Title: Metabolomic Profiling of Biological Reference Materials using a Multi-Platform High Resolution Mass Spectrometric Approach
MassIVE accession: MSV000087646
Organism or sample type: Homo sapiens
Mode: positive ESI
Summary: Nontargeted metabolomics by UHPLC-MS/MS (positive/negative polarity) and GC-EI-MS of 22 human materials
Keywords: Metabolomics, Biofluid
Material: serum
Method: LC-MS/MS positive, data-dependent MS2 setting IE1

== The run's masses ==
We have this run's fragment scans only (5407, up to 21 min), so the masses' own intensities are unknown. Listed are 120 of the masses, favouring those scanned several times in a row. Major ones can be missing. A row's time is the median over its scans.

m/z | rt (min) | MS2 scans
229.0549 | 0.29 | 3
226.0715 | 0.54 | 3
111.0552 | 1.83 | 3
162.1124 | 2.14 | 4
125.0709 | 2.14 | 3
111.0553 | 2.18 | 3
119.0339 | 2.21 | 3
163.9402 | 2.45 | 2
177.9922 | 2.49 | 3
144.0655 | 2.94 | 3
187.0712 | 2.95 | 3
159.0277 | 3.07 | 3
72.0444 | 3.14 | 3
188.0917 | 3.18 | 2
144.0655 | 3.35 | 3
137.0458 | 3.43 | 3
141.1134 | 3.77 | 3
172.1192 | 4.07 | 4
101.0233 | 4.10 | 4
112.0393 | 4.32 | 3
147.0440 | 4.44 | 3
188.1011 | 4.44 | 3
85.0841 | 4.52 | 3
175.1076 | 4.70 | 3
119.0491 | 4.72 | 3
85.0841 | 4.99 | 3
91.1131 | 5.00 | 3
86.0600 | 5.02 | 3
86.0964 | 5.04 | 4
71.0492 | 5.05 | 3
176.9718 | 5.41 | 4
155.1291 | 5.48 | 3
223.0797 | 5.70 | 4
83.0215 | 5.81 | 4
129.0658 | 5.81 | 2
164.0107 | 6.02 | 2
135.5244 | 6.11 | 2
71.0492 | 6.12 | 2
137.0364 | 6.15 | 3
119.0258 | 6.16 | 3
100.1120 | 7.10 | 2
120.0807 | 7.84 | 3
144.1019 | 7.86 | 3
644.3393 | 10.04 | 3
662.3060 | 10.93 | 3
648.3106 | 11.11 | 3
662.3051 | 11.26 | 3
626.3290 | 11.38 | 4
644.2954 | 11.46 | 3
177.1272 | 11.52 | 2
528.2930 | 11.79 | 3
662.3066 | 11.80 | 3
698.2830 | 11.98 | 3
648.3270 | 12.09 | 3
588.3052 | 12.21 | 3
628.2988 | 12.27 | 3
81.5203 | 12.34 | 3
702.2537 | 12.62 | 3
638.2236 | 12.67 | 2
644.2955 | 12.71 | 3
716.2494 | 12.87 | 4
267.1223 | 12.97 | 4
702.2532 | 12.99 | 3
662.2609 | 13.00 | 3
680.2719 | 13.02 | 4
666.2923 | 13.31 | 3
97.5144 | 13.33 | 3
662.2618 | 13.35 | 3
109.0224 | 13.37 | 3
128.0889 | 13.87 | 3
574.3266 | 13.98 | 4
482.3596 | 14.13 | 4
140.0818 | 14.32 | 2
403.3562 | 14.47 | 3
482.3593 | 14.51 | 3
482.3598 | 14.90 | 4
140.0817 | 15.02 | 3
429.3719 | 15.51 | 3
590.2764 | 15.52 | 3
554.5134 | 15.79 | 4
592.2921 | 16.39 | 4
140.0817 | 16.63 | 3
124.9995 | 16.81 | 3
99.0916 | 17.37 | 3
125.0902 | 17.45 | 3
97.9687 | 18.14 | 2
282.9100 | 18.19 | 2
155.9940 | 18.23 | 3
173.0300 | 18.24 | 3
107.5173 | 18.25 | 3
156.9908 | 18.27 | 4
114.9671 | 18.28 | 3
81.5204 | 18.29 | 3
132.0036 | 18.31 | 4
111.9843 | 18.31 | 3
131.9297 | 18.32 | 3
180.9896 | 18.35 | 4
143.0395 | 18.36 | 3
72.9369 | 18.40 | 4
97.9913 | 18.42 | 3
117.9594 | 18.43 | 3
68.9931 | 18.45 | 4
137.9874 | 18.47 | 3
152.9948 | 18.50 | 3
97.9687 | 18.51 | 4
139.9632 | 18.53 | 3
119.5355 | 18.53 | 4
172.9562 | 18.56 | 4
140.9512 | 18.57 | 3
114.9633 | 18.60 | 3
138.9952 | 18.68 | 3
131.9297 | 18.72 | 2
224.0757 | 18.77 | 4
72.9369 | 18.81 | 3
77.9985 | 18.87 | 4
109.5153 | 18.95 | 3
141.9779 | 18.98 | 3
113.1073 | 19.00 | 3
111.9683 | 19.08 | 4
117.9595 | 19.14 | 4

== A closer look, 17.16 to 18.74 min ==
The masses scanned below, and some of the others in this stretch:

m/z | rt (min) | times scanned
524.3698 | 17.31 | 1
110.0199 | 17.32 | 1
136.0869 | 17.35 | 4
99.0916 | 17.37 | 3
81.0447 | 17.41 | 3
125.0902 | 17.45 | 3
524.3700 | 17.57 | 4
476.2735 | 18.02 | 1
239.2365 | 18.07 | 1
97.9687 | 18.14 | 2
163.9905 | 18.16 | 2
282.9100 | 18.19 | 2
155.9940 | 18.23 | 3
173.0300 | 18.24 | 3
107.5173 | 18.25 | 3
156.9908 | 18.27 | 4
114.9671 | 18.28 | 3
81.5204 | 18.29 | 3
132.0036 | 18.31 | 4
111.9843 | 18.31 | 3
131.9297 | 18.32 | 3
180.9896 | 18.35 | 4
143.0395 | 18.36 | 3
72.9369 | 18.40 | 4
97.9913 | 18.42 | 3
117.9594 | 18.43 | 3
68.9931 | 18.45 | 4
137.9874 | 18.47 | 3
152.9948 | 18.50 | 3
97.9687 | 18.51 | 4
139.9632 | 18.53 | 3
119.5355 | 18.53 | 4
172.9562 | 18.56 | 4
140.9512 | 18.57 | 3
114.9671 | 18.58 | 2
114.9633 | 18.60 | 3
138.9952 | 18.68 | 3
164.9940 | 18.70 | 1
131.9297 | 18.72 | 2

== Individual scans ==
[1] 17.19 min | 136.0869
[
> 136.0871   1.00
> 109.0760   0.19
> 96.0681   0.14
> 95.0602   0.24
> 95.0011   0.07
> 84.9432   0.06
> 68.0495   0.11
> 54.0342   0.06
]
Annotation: Composition C7H10N3+; not identified further. Confidence 1.00.
Peak assignments: 54.0342 C3H4N+; 68.0495 C4H6N+; 95.0602 C5H7N2+; 109.0760 C6H9N2+; 136.0871 C7H10N3+ precursor

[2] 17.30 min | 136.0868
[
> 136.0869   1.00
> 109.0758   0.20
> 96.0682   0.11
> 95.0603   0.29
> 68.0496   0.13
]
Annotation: Composition C7H10N3+; not identified further. Confidence 1.00.
Peak assignments: 68.0496 C4H6N+; 95.0603 C5H7N2+; 109.0758 C6H9N2+; 136.0869 C7H10N3+ precursor

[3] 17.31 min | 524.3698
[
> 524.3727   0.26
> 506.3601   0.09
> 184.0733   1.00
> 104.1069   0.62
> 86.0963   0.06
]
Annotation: lysophosphatidylcholine; LPC 18:0; C26H54NO7P; [M+H]+. Branching and the place of the chain on the backbone are not determined.
Peak assignments: 86.0963 C5H12N+; 104.1069 C5H14NO+; 184.0733 C5H15NO4P+; 506.3601 C26H53NO6P+; 524.3727 C26H55NO7P+ precursor

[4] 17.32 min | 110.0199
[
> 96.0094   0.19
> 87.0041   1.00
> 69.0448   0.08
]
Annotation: Likely inorganic or metal-containing ion. This scan alone may not settle the call. Confidence 0.90.

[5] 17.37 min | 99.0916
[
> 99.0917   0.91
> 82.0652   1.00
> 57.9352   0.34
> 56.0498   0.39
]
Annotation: Composition C5H11N2+; not identified further. Confidence 1.00.
Peak assignments: 56.0498 C3H6N+; 82.0652 C5H8N+; 99.0917 C5H11N2+ precursor

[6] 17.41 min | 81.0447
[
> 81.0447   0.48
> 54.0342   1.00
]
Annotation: Likely formula C4H4N2 ([M+H]+, ion C4H5N2+). Confidence 0.91.
Ranked candidates: 34% Pyrimidine, c1cncnc1 as [M+H]+; 7% 1H-imidazol-5-ylmethanol, OCc1cnc[nH]1 as [M+H-H2O]+; 3% Pyrazine, c1cnccn1 as [M+H]+; 56% not listed
Peak assignments: 54.0342 C3H4N+; 81.0447 C4H5N2+ precursor

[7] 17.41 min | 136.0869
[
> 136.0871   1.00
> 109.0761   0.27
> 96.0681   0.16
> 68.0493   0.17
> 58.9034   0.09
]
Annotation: Likely formula C7H9N3 ([M+H]+, ion C7H10N3+). Confidence 0.90.
Ranked candidates for C7H9N3 [M+H]+: 6% 2-(1,5-dimethylpyrazol-3-yl)acetonitrile, Cc1cc(CC#N)nn1C; 5% 2-(3-ethenyl-2H-imidazol-1-yl)acetonitrile, C=CN1C=CN(CC#N)C1; 89% not listed
Peak assignments: 68.0493 C4H6N+; 109.0761 C6H9N2+; 136.0871 C7H10N3+ precursor

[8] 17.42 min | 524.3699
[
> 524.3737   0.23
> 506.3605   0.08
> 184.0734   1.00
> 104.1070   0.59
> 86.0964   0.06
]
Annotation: LPC 18:0, C26H54NO7P, [M+H]+; lysophosphatidylcholine by its class-specific fragments.
Peak assignments: 86.0964 C5H12N+; 104.1070 C5H14NO+; 184.0734 C5H15NO4P+; 506.3605 C26H53NO6P+; 524.3737 C26H55NO7P+ precursor

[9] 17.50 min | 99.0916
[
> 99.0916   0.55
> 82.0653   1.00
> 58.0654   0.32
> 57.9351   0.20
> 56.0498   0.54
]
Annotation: Composition C5H11N2+; not identified further. Confidence 1.00.
Peak assignments: 56.0498 C3H6N+; 58.0654 C3H8N+; 82.0653 C5H8N+; 99.0916 C5H11N2+ precursor

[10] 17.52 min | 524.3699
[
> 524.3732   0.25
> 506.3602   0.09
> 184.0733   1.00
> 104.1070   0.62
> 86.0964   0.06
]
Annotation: Lipid: LPC 18:0 (C26H54NO7P, [M+H]+).
Peak assignments: 86.0964 C5H12N+; 104.1070 C5H14NO+; 184.0733 C5H15NO4P+; 506.3602 C26H53NO6P+; 524.3732 C26H55NO7P+ precursor

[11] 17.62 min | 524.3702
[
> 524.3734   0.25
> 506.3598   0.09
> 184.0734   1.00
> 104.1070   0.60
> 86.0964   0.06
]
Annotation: Fragments are those of a lysophosphatidylcholine. Mass fits LPC 18:0, C26H54NO7P, as [M+H]+.
Peak assignments: 86.0964 C5H12N+; 104.1070 C5H14NO+; 184.0734 C5H15NO4P+; 506.3598 C26H53NO6P+; 524.3734 C26H55NO7P+ precursor

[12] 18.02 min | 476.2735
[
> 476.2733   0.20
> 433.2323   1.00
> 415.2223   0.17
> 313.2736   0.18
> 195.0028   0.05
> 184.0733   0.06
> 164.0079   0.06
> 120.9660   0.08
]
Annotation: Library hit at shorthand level: LPE 16:0 | C21H44NO7P | [M+Na]+.
Peak assignments: 164.0079 C2H8NNaO4P+; 195.0028 C3H9NaO6P+; 313.2736 C19H37O3+; 415.2223 C19H37NaO6P+; 433.2323 C19H39NaO7P+; 476.2733 C21H44NNaO7P+ precursor

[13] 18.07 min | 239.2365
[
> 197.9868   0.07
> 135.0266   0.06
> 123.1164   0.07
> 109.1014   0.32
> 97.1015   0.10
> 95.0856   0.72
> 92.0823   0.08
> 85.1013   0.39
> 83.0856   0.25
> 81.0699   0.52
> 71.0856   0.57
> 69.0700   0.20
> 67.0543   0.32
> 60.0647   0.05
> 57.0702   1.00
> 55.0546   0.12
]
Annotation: Composition C16H31O+; not identified further. Confidence 1.00. Likely class: Fatty Acyls.
Peak assignments: 55.0546 C4H7+; 57.0702 C4H9+; 67.0543 C5H7+; 69.0700 C5H9+; 71.0856 C5H11+; 81.0699 C6H9+; 83.0856 C6H11+; 85.1013 C6H13+; 95.0856 C7H11+; 97.1015 C7H13+; 109.1014 C8H13+; 123.1164 C9H15+

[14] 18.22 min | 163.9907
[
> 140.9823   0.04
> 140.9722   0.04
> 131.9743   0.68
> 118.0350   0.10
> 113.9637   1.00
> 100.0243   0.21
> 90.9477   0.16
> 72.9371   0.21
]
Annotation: Likely inorganic or metal-containing ion. Confidence 0.80.

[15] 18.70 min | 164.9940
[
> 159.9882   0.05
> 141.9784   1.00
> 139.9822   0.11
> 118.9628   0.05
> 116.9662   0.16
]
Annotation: Likely inorganic or metal-containing ion. Confidence 0.80.

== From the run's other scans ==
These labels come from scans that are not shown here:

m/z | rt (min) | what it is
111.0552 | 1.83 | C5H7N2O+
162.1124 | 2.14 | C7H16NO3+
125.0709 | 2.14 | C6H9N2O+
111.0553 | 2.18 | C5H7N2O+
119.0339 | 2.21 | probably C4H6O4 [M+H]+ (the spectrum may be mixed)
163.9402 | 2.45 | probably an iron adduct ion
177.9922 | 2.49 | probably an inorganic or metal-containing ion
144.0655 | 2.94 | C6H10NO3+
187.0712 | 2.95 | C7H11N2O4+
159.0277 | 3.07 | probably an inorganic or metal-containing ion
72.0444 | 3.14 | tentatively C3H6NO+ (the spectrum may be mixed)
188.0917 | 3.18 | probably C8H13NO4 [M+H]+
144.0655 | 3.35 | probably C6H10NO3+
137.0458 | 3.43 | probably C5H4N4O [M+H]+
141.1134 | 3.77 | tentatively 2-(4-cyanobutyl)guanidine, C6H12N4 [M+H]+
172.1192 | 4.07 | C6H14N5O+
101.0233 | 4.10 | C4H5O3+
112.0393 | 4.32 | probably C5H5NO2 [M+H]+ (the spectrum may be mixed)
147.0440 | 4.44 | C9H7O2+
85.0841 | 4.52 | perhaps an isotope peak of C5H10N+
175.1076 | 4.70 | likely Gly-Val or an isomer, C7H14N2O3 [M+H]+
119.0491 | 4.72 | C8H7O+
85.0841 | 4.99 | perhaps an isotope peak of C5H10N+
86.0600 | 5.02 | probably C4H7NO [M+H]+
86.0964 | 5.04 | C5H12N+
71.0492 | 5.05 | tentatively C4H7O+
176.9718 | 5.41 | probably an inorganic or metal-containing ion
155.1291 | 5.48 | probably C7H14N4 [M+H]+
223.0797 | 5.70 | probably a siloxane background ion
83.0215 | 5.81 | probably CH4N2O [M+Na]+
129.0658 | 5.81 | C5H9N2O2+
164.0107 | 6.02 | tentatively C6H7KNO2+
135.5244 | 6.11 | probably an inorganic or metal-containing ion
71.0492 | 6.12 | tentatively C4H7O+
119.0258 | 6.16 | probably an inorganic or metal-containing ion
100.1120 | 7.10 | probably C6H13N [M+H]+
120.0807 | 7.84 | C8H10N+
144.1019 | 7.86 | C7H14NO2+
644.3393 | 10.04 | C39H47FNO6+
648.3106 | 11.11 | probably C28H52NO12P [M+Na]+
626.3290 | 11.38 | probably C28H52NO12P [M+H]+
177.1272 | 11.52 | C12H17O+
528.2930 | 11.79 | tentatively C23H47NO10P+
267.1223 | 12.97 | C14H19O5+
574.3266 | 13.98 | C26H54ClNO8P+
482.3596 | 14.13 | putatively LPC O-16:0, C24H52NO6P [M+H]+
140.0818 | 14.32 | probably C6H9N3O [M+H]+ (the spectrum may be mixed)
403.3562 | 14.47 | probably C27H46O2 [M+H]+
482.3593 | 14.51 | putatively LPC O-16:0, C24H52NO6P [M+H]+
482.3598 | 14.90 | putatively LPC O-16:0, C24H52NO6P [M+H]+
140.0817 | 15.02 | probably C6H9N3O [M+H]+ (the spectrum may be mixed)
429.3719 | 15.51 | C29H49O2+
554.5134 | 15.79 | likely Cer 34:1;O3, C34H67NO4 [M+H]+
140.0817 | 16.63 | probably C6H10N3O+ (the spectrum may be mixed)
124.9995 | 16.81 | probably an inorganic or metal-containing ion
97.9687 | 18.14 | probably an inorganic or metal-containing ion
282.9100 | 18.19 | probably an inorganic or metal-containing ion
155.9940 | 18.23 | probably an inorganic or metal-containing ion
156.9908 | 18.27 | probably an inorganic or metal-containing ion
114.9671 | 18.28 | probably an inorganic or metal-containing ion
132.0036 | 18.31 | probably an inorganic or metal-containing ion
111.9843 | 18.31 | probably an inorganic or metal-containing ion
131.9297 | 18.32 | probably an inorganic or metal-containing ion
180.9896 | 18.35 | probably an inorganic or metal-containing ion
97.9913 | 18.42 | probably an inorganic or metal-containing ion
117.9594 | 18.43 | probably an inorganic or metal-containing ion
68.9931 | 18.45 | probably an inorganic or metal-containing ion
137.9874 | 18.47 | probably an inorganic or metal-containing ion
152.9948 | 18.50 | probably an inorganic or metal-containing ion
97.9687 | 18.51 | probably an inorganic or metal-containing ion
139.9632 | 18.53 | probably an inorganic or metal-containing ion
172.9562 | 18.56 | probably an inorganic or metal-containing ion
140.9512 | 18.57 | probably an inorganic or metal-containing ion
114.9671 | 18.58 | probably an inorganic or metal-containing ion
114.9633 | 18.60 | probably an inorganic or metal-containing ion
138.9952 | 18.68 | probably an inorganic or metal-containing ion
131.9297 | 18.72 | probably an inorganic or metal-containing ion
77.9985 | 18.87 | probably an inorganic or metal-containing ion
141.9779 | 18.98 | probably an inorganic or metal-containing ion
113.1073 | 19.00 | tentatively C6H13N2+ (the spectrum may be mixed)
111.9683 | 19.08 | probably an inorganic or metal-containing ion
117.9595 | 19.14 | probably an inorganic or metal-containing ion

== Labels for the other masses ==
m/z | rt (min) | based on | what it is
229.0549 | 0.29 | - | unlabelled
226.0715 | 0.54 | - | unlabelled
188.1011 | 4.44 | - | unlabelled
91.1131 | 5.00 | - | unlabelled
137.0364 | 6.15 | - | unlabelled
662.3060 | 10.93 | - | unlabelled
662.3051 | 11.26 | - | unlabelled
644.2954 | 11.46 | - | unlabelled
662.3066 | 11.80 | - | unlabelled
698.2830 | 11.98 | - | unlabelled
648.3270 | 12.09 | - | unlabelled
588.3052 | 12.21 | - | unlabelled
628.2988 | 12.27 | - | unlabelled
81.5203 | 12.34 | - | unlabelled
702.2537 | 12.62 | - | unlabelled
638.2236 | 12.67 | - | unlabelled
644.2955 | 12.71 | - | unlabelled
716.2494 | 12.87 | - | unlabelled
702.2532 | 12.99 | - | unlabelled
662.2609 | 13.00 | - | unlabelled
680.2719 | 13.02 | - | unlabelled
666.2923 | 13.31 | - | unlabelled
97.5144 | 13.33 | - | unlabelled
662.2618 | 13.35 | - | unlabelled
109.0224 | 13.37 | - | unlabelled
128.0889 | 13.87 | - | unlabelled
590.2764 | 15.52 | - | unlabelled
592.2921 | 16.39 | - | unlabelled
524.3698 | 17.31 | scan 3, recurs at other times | LPC 18:0, C26H54NO7P [M+H]+ (perhaps background, or a peak's tail)
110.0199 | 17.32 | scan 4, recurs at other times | probably an inorganic or metal-containing ion (perhaps background, or a peak's tail)
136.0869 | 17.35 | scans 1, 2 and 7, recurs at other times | probably C7H9N3 [M+H]+ (perhaps background, or a peak's tail)
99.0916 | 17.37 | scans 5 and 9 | C5H11N2+
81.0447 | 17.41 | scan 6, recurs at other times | probably C4H4N2 [M+H]+ (perhaps background, or a peak's tail)
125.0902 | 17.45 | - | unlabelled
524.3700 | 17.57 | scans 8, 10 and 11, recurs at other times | LPC 18:0, C26H54NO7P [M+H]+ (perhaps background, or a peak's tail)
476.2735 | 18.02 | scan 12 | putatively LPE 16:0, C21H44NO7P [M+Na]+
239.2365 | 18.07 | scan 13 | C16H31O+
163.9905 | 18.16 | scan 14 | probably an inorganic or metal-containing ion
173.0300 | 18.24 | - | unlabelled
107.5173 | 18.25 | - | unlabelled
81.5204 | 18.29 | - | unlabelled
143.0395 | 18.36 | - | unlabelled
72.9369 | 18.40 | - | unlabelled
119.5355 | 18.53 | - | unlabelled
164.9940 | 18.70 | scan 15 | probably an inorganic or metal-containing ion
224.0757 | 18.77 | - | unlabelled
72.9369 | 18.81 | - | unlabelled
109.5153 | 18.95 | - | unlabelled